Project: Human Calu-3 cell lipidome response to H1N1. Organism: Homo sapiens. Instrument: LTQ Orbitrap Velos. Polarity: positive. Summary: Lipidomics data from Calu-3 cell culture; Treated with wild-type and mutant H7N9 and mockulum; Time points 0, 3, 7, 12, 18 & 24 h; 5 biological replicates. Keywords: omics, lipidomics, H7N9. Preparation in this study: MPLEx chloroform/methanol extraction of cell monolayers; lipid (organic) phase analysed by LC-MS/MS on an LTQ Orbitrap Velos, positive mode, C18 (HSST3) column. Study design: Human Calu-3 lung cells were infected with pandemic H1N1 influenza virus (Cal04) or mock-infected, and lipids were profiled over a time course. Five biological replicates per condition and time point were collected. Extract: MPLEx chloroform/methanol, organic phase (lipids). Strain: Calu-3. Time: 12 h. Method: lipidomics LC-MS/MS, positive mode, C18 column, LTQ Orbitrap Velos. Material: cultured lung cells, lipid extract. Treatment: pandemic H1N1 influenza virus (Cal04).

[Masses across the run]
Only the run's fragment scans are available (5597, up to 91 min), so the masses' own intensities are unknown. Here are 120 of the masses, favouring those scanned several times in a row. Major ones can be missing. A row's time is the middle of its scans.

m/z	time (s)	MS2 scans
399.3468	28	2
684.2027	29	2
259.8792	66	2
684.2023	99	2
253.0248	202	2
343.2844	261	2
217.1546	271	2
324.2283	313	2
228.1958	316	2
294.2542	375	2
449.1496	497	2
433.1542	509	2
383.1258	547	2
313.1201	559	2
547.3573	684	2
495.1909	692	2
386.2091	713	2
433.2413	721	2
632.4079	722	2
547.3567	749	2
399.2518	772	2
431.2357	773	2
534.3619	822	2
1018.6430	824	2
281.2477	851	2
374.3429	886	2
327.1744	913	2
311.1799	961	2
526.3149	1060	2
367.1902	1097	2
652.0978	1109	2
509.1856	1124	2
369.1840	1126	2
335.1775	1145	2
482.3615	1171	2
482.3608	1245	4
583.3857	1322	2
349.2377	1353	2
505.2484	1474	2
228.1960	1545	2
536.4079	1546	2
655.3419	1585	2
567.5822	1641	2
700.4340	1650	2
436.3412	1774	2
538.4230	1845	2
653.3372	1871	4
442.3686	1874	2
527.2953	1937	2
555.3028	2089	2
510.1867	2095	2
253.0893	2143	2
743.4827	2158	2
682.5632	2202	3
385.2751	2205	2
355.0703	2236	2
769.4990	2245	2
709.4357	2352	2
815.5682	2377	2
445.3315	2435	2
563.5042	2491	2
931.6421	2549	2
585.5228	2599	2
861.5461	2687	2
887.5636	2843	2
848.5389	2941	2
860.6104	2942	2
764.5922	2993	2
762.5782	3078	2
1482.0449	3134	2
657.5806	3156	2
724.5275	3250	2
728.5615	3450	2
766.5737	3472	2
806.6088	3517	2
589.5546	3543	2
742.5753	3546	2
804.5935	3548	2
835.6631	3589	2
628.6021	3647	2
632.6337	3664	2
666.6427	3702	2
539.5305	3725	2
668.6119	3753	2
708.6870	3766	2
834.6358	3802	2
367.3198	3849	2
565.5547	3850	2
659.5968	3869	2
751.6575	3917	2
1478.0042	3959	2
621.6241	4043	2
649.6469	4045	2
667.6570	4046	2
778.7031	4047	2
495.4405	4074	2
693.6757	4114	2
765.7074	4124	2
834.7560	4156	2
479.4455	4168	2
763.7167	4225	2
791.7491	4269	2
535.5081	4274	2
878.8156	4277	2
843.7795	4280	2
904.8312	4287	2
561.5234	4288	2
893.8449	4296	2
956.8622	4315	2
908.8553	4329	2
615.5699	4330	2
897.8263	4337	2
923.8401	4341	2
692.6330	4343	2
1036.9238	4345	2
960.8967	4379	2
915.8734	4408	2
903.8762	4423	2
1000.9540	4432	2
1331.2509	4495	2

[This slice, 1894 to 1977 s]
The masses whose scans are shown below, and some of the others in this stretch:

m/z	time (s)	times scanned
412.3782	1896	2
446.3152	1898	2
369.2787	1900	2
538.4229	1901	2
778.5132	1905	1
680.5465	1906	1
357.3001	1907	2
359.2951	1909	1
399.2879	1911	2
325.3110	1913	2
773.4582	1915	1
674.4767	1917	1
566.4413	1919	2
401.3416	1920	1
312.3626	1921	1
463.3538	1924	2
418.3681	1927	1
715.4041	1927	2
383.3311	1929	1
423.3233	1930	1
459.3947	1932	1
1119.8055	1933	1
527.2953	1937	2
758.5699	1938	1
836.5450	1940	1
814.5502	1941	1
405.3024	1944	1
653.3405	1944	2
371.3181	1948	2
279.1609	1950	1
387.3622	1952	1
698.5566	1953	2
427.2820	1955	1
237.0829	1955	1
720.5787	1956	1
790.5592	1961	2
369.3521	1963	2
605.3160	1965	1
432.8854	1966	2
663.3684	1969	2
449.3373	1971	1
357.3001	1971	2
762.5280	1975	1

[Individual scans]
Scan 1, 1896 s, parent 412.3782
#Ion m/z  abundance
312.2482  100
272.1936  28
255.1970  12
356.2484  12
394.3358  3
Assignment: Best ion formula, uncertain: C25H50NO3+. This scan alone may not settle the call. Some main peaks are unassigned, so the spectrum may be mixed.

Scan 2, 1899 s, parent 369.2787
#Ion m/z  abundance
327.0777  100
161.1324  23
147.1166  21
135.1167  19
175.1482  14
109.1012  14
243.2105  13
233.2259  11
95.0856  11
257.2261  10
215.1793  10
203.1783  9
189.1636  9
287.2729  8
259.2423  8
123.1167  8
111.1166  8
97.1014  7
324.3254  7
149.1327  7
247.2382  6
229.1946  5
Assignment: Small ions: 161.1324 C12H17+, 149.1327 C11H17+, 147.1166 C11H15+, 135.1167 C10H15+, 123.1167 C9H15+, 111.1166 C8H15+, 109.1012 C8H13+, 97.1014 C7H13+, 95.0856 C7H11+. Formula: undetermined. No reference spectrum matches.

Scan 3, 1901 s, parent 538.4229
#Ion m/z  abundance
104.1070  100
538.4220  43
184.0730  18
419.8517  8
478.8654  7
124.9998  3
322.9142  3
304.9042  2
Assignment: C28H61NO6P+; most likely C28H60NO6P as [M+H]+. No structure assigned. (p = 0.96).
Peak formulas, by exact mass: 538.4220 precursor; 184.0730 C5H15NO4P+; 104.1070 C5H14NO+

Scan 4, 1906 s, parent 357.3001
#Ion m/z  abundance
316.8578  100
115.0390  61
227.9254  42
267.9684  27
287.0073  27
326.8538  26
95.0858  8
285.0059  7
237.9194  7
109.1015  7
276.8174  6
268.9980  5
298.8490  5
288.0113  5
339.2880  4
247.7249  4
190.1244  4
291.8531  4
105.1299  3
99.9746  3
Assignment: Best ion formula, uncertain: C21H41O4+. Some main peaks are unassigned, so the spectrum may be mixed.

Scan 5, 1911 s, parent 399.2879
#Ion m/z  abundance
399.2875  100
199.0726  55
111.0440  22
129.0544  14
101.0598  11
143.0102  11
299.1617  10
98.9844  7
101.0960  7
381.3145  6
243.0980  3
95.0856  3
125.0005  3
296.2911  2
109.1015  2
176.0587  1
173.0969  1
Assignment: Small ions: 101.0598 C5H9O2+. Ranked ion formulas (unconfirmed): C24H40NaO3+ 0.26. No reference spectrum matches.

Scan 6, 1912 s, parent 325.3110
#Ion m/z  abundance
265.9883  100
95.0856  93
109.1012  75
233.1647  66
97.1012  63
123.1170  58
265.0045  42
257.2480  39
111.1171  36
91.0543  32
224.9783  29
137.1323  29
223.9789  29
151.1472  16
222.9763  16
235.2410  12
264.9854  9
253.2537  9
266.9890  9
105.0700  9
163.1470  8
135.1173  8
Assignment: Neutral losses: C5H8 to 257.2480. Small ions: 151.1472 C11H19+, 137.1323 C10H17+, 123.1170 C9H15+, 111.1171 C8H15+, 109.1012 C8H13+, 105.0700 C8H9+, 97.1012 C7H13+, 95.0856 C7H11+, 91.0543 C7H7+. Possible markers: 91.0543 (benzyl or tropylium). Formula: undetermined. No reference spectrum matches.

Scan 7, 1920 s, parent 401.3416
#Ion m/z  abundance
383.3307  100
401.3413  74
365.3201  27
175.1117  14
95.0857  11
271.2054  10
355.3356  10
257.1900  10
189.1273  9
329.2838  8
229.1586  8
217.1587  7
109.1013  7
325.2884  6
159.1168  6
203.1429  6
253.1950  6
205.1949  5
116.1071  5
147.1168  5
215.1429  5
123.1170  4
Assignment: Composition C27H45O2+; not identified further. (p = 0.99). Likely class: Steroids and steroid derivatives.
Peak formulas, by exact mass: 401.3413 precursor; 383.3307 C27H43O+ loss of H2O; 365.3201 C27H41+ loss of 2 H2O; 355.3356 C26H43+ loss of CH2O2; 329.2838 C23H37O+ loss of C4H8O; 325.2884 C24H37+ loss of C3H8O2; 271.2054 C19H27O+ loss of C8H18O; 257.1900 C18H25O+ loss of C9H20O; 229.1586 C16H21O+ loss of C11H24O; 217.1587 C15H21O+ loss of C12H24O; 215.1429 C15H19O+ loss of C12H26O; 205.1949 C15H25+ loss of C12H20O2; 203.1429 C14H19O+ loss of C13H26O; 189.1273 C13H17O+; 175.1117 C12H15O+; 159.1168 C12H15+; 147.1168 C11H15+; 123.1170 C9H15+; 109.1013 C8H13+; 95.0857 C7H11+

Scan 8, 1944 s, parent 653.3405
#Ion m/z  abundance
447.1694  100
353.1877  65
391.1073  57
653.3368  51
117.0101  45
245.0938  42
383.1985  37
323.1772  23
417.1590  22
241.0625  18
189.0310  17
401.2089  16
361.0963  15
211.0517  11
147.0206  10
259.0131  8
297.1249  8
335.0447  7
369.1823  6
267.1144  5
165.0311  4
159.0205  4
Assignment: Best ion formula, uncertain: C34H55O8P2+. (p = 0.57).
Peak formulas, by exact mass: 653.3368 precursor; 447.1694 C20H33O7P2+; 417.1590 C19H31O6P2+; 391.1073 C16H25O7P2+; 383.1985 C20H32O5P+; 369.1823 C19H30O5P+; 361.0963 C15H23O6P2+; 353.1877 C19H30O4P+; 335.0447 C12H17O7P2+; 323.1772 C18H28O3P+; 297.1249 C15H22O4P+; 267.1144 C14H20O3P+; 259.0131 C6H13O7P2+; 245.0938 C11H18O4P+; 241.0625 C11H14O4P+; 211.0517 C10H12O3P+; 189.0310 C7H10O4P+; 165.0311 C5H10O4P+; 159.0205 C6H8O3P+; 147.0206 C5H8O3P+

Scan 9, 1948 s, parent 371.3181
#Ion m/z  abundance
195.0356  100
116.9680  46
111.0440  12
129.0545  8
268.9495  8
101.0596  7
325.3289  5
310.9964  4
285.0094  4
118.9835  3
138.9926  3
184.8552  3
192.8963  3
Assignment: Best ion formula, uncertain: C22H43O4+. This scan alone may not settle the call. Some main peaks are unassigned, so the spectrum may be mixed.

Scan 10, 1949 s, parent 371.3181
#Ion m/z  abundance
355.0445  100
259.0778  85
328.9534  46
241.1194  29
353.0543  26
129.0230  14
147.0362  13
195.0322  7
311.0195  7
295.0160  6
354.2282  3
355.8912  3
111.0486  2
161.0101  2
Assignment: Best ion formula, uncertain: C22H43O4+. This scan alone may not settle the call. Some main peaks are unassigned, so the spectrum may be mixed.

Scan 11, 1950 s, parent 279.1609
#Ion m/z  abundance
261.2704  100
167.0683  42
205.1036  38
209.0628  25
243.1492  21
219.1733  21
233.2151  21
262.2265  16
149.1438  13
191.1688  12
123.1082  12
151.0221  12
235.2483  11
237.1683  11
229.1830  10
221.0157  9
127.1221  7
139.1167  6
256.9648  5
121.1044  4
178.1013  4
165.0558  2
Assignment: Best ion formula, uncertain: C16H23O4+. This scan alone may not settle the call. Some main peaks are unassigned, so the spectrum may be mixed.

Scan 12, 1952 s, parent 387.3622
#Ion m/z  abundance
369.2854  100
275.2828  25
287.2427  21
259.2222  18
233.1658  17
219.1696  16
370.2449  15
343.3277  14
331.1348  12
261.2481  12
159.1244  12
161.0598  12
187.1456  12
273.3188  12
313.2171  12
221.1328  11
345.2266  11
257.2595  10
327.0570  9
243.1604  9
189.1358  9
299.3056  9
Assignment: Composition C27H47O+; not identified further. This scan alone may not settle the call. Some main peaks are unassigned, so the spectrum may be mixed.

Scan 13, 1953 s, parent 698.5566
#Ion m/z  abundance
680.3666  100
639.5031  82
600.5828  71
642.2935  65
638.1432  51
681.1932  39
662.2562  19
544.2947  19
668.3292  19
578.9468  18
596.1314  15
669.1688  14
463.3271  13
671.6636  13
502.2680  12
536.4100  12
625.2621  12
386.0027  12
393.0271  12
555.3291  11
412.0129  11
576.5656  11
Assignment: Best ion formula, uncertain: C40H76NO8+. This scan alone may not settle the call.

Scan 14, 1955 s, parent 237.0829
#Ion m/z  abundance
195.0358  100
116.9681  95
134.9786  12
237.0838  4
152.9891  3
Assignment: Reads as inorganic or metal-containing ion. (p = 0.93)

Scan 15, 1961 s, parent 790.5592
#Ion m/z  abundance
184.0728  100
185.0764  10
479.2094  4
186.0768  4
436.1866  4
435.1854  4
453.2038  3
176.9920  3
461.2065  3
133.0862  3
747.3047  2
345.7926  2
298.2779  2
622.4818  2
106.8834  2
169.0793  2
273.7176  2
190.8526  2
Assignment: Best ion formula, uncertain: C42H81NO10P+. This scan alone may not settle the call. (p = 0.72).
Peak formulas, by exact mass: 184.0728 C5H15NO4P+

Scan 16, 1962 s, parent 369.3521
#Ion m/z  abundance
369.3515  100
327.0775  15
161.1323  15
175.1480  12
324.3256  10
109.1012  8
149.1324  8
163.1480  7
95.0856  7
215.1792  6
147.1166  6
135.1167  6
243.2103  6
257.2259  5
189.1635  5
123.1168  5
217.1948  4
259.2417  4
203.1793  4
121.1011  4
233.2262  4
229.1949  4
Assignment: Composition C27H45+; not identified further. (p = 0.99). Likely class: Steroids and steroid derivatives.
Peak formulas, by exact mass: 369.3515 precursor; 259.2417 C19H31+ loss of C8H14; 257.2259 C19H29+ loss of C8H16; 243.2103 C18H27+ loss of C9H18; 233.2262 C17H29+ loss of C10H16; 229.1949 C17H25+ loss of C10H20; 217.1948 C16H25+ loss of C11H20; 215.1792 C16H23+ loss of C11H22; 203.1793 C15H23+ loss of C12H22; 189.1635 C14H21+ loss of C13H24; 175.1480 C13H19+ loss of C14H26; 163.1480 C12H19+; 161.1323 C12H17+; 149.1324 C11H17+; 147.1166 C11H15+; 135.1167 C10H15+; 123.1168 C9H15+; 121.1011 C9H13+; 109.1012 C8H13+; 95.0856 C7H11+

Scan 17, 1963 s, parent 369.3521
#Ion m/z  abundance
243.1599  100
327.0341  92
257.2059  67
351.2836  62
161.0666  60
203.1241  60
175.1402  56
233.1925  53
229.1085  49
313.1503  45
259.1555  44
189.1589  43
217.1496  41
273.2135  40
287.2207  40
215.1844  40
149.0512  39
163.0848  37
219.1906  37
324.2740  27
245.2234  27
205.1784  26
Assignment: Composition C27H45+; not identified further. This scan alone may not settle the call. Some main peaks are unassigned, so the spectrum may be mixed.

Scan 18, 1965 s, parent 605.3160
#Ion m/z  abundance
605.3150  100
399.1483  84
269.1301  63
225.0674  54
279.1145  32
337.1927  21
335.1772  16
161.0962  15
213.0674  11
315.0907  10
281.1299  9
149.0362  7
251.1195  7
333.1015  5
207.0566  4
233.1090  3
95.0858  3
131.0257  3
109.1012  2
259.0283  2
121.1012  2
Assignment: [M+H]+ of C33H50O6P2; best candidate, uncertain: Bis (2,4-di-tert-butylphenyl) pentaerythritol diphosphite, CC(C)(C)c1ccc(OP2OCC3(CO2)COP(Oc2ccc(C(C)(C)C)cc2C(C)(C)C)OC3)c(C(C)(C)C)c1. (p = 0.65).
Chance of each structure for C33H50O6P2 [M+H]+: 65% Bis (2,4-di-tert-butylphenyl) pentaerythritol diphosphite, CC(C)(C)c1ccc(OP2OCC3(CO2)COP(Oc2ccc(C(C)(C)C)cc2C(C)(C)C)OC3)c(C(C)(C)C)c1; 35% something else
Peak formulas, by exact mass: 605.3150 precursor; 399.1483 C19H29O5P2+; 337.1927 C19H30O3P+; 335.1772 C19H28O3P+; 333.1015 C14H23O5P2+; 315.0907 C14H21O4P2+; 281.1299 C15H22O3P+; 279.1145 C15H20O3P+; 269.1301 C14H22O3P+; 225.0674 C11H14O3P+; 213.0674 C10H14O3P+; 161.0962 C11H13O+; 149.0362 C5H10O3P+

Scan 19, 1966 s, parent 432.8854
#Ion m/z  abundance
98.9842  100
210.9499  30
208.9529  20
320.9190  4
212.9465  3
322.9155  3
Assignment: Reads as inorganic or metal-containing ion. (p = 0.80)

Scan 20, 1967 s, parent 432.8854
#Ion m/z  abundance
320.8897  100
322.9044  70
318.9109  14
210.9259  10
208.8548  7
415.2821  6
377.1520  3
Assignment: Reads as inorganic or metal-containing ion. This scan alone may not settle the call. (p = 0.78)

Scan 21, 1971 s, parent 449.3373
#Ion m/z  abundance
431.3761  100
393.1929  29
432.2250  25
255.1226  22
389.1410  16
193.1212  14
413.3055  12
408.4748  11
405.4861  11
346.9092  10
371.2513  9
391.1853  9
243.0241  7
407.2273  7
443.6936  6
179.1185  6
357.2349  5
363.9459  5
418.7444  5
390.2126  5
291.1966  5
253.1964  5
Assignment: Best ion formula, uncertain: C26H45N2O4+. This scan alone may not settle the call. Some main peaks are unassigned, so the spectrum may be mixed.

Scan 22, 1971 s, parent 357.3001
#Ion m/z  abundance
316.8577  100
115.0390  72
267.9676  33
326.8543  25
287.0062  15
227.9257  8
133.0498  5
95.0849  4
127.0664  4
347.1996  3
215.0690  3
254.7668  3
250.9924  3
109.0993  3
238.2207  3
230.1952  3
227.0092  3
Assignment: Best ion formula, uncertain: C21H41O4+.

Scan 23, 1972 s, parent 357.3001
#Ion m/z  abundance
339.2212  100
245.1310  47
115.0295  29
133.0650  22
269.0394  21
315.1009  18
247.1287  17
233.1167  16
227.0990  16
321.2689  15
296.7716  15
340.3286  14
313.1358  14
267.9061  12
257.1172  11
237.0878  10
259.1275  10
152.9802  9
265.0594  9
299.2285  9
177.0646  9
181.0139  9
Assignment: Best ion formula, uncertain: C21H41O4+. This scan alone may not settle the call.

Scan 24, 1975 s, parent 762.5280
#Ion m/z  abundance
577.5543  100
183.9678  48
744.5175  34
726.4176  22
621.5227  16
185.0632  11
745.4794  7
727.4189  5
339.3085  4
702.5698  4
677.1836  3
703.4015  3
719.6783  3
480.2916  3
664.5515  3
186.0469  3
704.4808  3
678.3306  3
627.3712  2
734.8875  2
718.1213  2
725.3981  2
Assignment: Best ion formula, uncertain: C40H77NO10P+. (p = 0.80).
Peak formulas, by exact mass: 744.5175 C40H75NO9P+ loss of H2O; 621.5227 C35H74O6P+ loss of C5H3NO4; 577.5543 C38H73O3+ loss of C2H4NO7P

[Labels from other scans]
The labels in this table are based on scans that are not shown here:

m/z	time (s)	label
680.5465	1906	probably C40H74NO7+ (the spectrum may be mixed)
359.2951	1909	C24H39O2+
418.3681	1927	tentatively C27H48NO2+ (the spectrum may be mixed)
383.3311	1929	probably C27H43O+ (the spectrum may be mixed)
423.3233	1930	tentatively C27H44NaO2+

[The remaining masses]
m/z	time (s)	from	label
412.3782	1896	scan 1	tentatively C25H50NO3+ (the spectrum may be mixed)
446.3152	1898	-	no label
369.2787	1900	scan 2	no label
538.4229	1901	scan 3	probably C28H60NO6P [M+H]+
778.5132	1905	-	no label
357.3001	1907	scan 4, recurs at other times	tentatively C21H41O4+ (the spectrum may be mixed) (perhaps background, or a peak's tail)
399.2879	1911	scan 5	no label
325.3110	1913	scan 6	no label
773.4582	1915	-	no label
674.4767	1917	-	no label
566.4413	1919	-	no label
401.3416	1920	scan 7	C27H45O2+
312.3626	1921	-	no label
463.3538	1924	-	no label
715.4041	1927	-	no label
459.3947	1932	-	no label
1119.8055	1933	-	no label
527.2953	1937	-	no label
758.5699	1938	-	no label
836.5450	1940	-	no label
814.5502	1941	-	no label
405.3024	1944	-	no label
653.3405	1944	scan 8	tentatively C34H55O8P2+
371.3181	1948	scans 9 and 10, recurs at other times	tentatively C22H43O4+ (the spectrum may be mixed) (perhaps background, or a peak's tail)
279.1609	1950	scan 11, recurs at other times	tentatively C16H23O4+ (the spectrum may be mixed) (perhaps background, or a peak's tail)
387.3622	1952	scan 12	probably C27H47O+ (the spectrum may be mixed)
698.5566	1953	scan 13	tentatively C40H76NO8+
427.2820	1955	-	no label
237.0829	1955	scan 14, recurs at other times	probably an inorganic or metal-containing ion (perhaps background, or a peak's tail)
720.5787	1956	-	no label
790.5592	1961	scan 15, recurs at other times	tentatively C42H81NO10P+ (perhaps background, or a peak's tail)
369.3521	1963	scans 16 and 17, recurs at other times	C27H45+ (perhaps background, or a peak's tail)
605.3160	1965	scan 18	tentatively Bis (2,4-di-tert-butylphenyl) pentaerythritol diphosphite, C33H50O6P2 [M+H]+, usually a lab contaminant
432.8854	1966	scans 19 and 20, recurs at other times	probably an inorganic or metal-containing ion (perhaps background, or a peak's tail)
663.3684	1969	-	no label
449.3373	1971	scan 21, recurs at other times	tentatively C26H45N2O4+ (the spectrum may be mixed) (perhaps background, or a peak's tail)
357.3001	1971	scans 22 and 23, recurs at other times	tentatively C21H41O4+ (perhaps background, or a peak's tail)
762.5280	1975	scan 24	tentatively C40H77NO10P+